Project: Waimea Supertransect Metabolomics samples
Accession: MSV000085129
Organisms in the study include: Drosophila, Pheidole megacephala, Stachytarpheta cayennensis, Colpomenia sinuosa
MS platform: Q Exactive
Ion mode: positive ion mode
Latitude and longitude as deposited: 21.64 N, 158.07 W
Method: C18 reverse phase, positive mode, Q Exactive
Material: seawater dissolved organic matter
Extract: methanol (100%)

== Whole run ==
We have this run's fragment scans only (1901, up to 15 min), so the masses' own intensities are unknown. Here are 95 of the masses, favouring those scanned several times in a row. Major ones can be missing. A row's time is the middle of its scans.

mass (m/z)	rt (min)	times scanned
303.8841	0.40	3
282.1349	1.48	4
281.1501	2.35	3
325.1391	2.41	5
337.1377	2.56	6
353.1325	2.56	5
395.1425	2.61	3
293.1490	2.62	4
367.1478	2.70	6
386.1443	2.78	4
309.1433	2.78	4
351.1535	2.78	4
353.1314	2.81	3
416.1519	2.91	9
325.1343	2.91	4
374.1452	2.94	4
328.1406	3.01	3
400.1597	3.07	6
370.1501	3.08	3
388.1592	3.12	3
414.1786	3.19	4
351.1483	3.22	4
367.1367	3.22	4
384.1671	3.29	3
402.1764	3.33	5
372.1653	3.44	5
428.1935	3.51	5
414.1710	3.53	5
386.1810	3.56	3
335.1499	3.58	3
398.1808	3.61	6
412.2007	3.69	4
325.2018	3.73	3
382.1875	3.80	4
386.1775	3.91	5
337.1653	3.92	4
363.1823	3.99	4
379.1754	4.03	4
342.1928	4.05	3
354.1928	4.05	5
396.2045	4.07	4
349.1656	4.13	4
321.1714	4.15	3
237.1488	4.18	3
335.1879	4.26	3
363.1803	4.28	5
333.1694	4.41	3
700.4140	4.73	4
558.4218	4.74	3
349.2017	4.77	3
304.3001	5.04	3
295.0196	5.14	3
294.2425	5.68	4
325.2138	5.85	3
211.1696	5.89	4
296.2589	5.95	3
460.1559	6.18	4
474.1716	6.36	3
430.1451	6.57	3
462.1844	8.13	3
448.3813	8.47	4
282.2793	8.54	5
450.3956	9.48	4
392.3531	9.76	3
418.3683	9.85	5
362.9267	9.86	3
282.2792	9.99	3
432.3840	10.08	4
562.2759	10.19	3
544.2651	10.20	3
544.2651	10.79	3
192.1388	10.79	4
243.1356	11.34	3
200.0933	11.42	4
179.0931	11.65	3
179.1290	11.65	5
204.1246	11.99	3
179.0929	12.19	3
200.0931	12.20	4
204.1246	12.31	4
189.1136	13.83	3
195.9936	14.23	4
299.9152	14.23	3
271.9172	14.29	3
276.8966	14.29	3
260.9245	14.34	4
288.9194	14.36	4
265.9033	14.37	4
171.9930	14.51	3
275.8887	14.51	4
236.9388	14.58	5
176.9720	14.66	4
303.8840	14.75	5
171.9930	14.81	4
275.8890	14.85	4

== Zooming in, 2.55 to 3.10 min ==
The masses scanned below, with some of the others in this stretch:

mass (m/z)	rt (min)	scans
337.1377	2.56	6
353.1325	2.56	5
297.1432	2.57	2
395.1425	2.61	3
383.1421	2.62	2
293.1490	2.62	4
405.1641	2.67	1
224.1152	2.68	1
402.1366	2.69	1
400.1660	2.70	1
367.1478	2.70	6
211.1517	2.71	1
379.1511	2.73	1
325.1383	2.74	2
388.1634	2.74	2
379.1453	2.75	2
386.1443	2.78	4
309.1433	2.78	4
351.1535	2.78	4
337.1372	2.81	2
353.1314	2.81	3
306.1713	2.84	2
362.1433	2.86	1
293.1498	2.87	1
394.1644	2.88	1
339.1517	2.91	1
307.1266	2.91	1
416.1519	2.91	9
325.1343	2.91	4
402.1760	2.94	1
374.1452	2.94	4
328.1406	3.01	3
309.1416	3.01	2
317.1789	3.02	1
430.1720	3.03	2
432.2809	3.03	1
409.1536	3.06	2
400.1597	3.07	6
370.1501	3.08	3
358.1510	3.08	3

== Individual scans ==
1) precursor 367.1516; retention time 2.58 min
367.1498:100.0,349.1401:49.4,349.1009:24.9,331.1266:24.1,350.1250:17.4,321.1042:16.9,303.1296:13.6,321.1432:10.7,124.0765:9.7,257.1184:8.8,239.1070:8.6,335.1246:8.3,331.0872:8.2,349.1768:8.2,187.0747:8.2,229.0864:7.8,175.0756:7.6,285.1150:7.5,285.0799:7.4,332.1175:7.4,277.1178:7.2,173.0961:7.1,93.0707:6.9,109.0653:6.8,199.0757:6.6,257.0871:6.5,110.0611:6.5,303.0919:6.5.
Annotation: Best ion formula, uncertain: C17H23N2O7+. A better scan would help confirm this. Estimated probability 0.57.
Peaks: 367.1498 C17H23N2O7+ precursor; 350.1250 C17H20NO7+ (loss of NH3); 349.1401 C17H21N2O6+ (loss of H2O); 335.1246 C16H19N2O6+ (loss of CH4O); 257.1184 C16H17O3+ (loss of CH6N2O4); 239.1070 C16H15O2+; 229.0864 C14H13O3+ (loss of C3H10N2O4); 199.0757 C13H11O2+ (loss of C4H12N2O5); 175.0756 C11H11O2+ (loss of C6H12N2O5); 173.0961 C12H13O+ (loss of C5H10N2O6); 124.0765 C7H10NO+; 110.0611 C6H8NO+; 109.0653 C7H9O+; 93.0707 C7H9+

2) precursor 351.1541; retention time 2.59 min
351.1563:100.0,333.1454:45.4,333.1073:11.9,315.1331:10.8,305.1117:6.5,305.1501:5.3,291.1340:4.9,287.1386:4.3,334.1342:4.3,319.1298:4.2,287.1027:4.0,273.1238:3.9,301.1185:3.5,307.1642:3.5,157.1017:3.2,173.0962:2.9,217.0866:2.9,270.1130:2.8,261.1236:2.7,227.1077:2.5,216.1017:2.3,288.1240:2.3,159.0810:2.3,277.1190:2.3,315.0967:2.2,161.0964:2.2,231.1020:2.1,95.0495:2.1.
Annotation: Best ion formula, uncertain: C17H23N2O6+. Estimated probability 0.85.
Peaks: 351.1563 C17H23N2O6+ precursor; 333.1454 C17H21N2O5+ (loss of H2O); 319.1298 C16H19N2O5+ (loss of CH4O); 305.1501 C16H21N2O4+ (loss of CH2O2); 301.1185 C16H17N2O4+; 291.1340 C15H19N2O4+ (loss of C2H4O2); 288.1240 C16H18NO4+ (loss of CH5NO2); 287.1027 C15H15N2O4+; 277.1190 C14H17N2O4+ (loss of C3H6O2); 273.1238 C15H17N2O3+ (loss of C2H6O3); 270.1130 C16H16NO3+; 261.1236 C14H17N2O3+ (loss of C3H6O3); 231.1020 C14H15O3+ (loss of C3H8N2O3); 227.1077 C15H15O2+ (loss of C2H8N2O4); 217.0866 C13H13O3+ (loss of C4H10N2O3); 173.0962 C12H13O+ (loss of C5H10N2O5); 161.0964 C11H13O+ (loss of C6H10N2O5); 159.0810 C11H11O+ (loss of C6H12N2O5); 157.1017 C12H13+ (loss of C5H10N2O6); 95.0495 C6H7O+

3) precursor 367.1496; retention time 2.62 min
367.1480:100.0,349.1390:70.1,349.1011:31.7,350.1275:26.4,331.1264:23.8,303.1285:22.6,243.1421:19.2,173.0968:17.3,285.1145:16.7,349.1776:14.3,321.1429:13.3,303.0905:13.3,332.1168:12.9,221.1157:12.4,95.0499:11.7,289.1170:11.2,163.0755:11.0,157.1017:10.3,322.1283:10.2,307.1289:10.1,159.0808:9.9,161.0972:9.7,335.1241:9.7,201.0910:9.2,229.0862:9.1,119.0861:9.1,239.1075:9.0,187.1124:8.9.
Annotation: Neutral losses: CH4O to 335.1241, CH3NO to 322.1283, C2H4O2 to 307.1289. Fragments with one fitting formula: 157.1017 C12H13+, 119.0861 C9H11+, 95.0499 C6H7O+.

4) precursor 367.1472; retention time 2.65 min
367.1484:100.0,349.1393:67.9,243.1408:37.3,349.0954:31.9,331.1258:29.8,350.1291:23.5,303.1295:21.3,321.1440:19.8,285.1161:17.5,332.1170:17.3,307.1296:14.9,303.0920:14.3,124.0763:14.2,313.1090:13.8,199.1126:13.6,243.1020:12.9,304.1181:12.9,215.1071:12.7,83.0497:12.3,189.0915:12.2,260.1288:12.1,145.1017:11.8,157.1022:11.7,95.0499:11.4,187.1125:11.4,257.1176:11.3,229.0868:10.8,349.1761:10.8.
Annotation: Fragments with one fitting formula: 157.1022 C12H13+, 145.1017 C11H13+, 124.0763 C7H10NO+, 95.0499 C6H7O+, 83.0497 C5H7O+.

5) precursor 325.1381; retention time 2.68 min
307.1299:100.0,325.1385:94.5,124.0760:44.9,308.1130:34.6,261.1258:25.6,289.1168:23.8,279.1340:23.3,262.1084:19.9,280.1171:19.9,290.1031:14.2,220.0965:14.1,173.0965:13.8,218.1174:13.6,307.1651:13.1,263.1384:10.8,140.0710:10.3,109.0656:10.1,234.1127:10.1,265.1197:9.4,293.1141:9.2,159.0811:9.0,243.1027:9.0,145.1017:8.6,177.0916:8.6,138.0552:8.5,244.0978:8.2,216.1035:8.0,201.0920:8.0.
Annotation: Neutral losses: NH3 to 308.1130, 2 H2O to 289.1168, CH3NO to 280.1171, CH2O2 to 279.1340. Fragments with one fitting formula: 145.1017 C11H13+, 140.0710 C7H10NO2+, 124.0760 C7H10NO+, 109.0656 C7H9O+.

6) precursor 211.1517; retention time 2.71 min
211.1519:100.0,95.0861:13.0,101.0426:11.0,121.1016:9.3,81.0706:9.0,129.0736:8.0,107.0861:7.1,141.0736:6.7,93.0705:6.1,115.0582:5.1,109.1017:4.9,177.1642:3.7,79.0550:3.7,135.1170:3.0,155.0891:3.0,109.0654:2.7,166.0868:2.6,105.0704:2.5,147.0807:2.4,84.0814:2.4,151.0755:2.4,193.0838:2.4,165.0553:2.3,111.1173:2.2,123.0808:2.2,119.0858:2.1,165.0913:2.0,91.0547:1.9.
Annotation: Neutral losses: H2S to 177.1642, C4H8 to 155.0891. Fragments with one fitting formula: 135.1170 C10H15+, 121.1016 C9H13+, 111.1173 C8H15+, 109.1017 C8H13+, 107.0861 C8H11+, 95.0861 C7H11+, 93.0705 C7H9+, 84.0814 C5H10N+, 81.0706 C6H9+, 79.0550 C6H7+.

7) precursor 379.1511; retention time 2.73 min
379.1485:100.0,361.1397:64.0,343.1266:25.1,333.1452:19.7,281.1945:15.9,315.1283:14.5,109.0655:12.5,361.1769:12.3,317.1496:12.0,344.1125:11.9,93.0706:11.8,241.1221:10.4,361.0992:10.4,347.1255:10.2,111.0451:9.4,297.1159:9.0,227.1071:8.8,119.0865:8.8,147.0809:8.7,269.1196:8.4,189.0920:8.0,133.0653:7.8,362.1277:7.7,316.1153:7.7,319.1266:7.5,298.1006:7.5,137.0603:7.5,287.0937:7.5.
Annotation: Neutral losses: CH4O to 347.1255. Fragments with one fitting formula: 119.0865 C9H11+, 111.0451 C6H7O2+, 109.0655 C7H9O+, 93.0706 C7H9+.

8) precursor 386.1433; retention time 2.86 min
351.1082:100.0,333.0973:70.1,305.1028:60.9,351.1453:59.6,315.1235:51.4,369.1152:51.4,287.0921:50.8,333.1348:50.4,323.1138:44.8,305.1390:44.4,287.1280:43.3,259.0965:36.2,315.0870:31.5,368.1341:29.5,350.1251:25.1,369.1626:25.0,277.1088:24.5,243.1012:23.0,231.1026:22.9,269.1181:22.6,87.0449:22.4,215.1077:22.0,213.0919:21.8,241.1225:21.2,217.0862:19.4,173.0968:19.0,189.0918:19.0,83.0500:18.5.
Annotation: Candidate ion formulas, none certain: C17H24NO9+, score 0.50. Neutral losses: H2O to 368.1341, H2O + NH3 to 351.1082. Fragments with one fitting formula: 87.0449 C4H7O2+, 83.0500 C5H7O+.

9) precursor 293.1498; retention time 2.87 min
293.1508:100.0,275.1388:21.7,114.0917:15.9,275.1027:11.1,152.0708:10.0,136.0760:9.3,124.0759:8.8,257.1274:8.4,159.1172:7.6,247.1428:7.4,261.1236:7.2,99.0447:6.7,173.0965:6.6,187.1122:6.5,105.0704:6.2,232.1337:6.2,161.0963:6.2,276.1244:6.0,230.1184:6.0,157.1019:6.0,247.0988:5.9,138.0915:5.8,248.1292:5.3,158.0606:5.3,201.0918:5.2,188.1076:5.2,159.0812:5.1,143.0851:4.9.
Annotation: C15H21N2O4+; most likely C15H20N2O4 as [M+H]+. No structure assigned. Estimated probability 0.81.
Peaks: 293.1508 C15H21N2O4+ precursor; 276.1244 C15H18NO4+ (loss of NH3); 261.1236 C14H17N2O3+ (loss of CH4O); 248.1292 C14H18NO3+ (loss of CH3NO); 232.1337 C14H18NO2+ (loss of CH3NO2); 230.1184 C14H16NO2+ (loss of CH5NO2); 201.0918 C13H13O2+ (loss of C2H8N2O2); 188.1076 C12H14NO+ (loss of C3H7NO3); 187.1122 C13H15O+ (loss of C2H6N2O3); 173.0965 C12H13O+ (loss of C3H8N2O3); 161.0963 C11H13O+ (loss of C4H8N2O3); 159.1172 C12H15+ (loss of C3H6N2O4); 159.0812 C11H11O+ (loss of C4H10N2O3); 158.0606 C10H8NO+ (loss of C5H13NO3); 157.1019 C12H13+ (loss of C3H8N2O4); 152.0708 C8H10NO2+ (loss of C7H11NO2); 138.0915 C8H12NO+ (loss of C7H9NO3); 136.0760 C8H10NO+ (loss of C7H11NO3); 124.0759 C7H10NO+ (loss of C8H11NO3); 114.0917 C6H12NO+ (loss of C9H9NO3); 105.0704 C8H9+ (loss of C7H12N2O4); 99.0447 C5H7O2+ (loss of C10H14N2O2)

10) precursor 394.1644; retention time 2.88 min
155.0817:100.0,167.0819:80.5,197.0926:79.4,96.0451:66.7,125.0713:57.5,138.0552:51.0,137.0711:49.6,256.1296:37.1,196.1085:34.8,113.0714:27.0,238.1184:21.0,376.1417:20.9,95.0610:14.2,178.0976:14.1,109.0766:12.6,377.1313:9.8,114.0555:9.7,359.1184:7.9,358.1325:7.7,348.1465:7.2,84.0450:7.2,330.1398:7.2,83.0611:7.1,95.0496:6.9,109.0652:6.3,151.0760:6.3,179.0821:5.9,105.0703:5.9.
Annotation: Candidate ion formulas, none certain: C15H28N3O7S+, score 0.42. Fragments with one fitting formula: 125.0713 C6H9N2O+, 114.0555 C5H8NO2+, 113.0714 C5H9N2O+, 109.0766 C6H9N2+, 109.0652 C7H9O+, 105.0703 C8H9+, 96.0451 C5H6NO+, 95.0610 C5H7N2+, 95.0496 C6H7O+, 84.0450 C4H6NO+, 83.0611 C4H7N2+.

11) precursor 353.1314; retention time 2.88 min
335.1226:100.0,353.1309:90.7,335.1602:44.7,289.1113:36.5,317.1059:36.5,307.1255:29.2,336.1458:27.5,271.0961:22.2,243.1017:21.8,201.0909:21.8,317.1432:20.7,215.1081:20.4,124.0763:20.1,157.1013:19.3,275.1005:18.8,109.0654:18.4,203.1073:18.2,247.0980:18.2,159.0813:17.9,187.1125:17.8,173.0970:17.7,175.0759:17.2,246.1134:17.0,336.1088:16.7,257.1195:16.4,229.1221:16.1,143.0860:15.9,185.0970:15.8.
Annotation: Likely metal adduct ion. Estimated probability 0.63.

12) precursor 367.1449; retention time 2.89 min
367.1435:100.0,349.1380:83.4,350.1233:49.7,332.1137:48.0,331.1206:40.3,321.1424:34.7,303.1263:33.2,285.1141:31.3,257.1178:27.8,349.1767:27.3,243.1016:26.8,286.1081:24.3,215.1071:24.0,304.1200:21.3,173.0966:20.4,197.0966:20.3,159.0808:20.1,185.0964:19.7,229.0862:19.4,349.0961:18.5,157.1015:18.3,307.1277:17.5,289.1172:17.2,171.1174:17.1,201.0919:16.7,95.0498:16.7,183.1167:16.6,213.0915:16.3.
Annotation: Fragments with one fitting formula: 171.1174 C13H15+, 157.1015 C12H13+, 95.0498 C6H7O+.

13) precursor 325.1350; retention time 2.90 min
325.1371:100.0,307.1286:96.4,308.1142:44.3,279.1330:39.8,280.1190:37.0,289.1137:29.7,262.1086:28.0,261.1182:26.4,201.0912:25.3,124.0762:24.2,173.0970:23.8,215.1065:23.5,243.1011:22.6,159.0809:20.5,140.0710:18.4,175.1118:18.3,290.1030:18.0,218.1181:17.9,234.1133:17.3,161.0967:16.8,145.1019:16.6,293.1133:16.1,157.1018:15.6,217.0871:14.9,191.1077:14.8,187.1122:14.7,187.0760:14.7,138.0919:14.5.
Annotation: Probably not a sample metabolite as such: calcium adduct ion, CaC10H27N3O4S+. Estimated probability 0.54.

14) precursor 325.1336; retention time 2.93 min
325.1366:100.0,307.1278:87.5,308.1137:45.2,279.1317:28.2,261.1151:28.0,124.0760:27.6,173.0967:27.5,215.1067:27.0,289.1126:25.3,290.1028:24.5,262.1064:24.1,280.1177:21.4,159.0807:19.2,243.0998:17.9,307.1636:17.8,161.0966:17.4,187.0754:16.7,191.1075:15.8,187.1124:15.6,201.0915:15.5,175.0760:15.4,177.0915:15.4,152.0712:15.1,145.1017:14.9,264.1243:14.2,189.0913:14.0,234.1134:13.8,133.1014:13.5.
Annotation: Probably not a sample metabolite as such: calcium adduct ion, CaC10H27N3O4S+. Estimated probability 0.54.

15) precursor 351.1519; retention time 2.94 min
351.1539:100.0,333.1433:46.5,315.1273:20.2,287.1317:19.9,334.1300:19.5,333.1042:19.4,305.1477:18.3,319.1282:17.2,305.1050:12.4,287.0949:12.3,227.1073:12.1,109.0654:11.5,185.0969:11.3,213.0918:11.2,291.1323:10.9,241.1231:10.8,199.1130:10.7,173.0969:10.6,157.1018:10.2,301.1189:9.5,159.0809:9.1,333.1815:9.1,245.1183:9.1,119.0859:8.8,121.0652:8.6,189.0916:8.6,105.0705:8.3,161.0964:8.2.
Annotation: Likely metal adduct ion. Estimated probability 0.57.

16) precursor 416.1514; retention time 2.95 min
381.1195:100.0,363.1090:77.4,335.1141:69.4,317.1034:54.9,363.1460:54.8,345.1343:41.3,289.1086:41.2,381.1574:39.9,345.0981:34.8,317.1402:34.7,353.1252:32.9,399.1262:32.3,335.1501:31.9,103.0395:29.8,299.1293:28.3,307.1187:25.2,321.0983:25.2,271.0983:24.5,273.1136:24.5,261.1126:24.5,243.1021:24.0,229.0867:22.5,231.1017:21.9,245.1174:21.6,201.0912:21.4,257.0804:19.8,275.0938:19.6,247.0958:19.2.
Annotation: Neutral losses: NH3 to 399.1262. Fragments with one fitting formula: 103.0395 C4H7O3+.

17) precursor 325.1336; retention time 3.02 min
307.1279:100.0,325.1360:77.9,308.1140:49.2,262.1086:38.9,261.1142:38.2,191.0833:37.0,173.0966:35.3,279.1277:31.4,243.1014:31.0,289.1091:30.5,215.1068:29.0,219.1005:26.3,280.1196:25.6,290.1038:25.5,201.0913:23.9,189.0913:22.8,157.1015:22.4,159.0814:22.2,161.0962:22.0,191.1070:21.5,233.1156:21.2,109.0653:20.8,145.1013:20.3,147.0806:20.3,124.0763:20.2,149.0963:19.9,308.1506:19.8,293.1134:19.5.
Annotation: Fragments with one fitting formula: 157.1015 C12H13+, 145.1013 C11H13+, 124.0763 C7H10NO+, 109.0653 C7H9O+.

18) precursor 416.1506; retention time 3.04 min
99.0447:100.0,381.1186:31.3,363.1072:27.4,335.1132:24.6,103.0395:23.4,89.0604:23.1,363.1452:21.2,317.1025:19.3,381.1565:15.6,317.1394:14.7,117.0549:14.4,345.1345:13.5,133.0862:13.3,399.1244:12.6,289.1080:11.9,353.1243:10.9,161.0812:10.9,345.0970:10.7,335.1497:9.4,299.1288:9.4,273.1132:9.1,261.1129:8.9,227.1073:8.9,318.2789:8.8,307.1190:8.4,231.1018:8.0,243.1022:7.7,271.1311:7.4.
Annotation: Neutral losses: NH3 to 399.1244. Fragments with one fitting formula: 117.0549 C5H9O3+, 103.0395 C4H7O3+, 99.0447 C5H7O2+, 89.0604 C4H9O2+.

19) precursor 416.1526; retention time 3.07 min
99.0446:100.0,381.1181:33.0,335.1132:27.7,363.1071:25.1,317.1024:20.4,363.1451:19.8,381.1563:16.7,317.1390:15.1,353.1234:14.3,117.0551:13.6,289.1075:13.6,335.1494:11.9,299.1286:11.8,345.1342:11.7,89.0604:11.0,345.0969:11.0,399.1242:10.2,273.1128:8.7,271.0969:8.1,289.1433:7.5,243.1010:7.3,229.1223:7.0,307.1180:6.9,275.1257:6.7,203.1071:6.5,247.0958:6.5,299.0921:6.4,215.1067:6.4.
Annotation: Neutral losses: H2O + NH3 to 381.1181. Fragments with one fitting formula: 117.0551 C5H9O3+, 99.0446 C5H7O2+, 89.0604 C4H9O2+.

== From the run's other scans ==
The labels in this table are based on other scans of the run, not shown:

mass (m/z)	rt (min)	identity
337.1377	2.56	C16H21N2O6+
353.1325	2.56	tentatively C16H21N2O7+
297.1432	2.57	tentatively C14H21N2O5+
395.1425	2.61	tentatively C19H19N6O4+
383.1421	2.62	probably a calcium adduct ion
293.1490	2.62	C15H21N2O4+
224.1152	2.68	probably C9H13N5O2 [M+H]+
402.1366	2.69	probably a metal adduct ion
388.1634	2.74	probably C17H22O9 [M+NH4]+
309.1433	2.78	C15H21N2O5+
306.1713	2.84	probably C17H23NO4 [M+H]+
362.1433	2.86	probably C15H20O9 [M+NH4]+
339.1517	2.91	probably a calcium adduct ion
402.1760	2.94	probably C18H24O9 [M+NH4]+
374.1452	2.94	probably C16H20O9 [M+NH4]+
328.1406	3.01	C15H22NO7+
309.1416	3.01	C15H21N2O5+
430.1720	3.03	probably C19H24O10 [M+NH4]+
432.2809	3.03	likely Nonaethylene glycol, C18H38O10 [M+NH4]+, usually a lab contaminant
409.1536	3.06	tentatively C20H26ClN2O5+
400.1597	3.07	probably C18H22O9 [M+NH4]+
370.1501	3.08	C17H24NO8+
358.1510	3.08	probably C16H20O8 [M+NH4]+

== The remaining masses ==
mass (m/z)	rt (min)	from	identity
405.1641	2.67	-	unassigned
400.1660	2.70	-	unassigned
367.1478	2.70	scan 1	tentatively C17H23N2O7+
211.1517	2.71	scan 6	unassigned
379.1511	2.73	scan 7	unassigned
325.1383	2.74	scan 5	unassigned
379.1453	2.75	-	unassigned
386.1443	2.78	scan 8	unassigned
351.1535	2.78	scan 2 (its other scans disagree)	tentatively C17H23N2O6+
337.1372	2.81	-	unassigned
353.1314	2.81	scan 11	probably a metal adduct ion
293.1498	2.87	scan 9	probably C15H20N2O4 [M+H]+
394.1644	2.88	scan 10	unassigned
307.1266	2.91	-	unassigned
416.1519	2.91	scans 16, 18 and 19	unassigned
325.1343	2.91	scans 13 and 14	probably a calcium adduct ion
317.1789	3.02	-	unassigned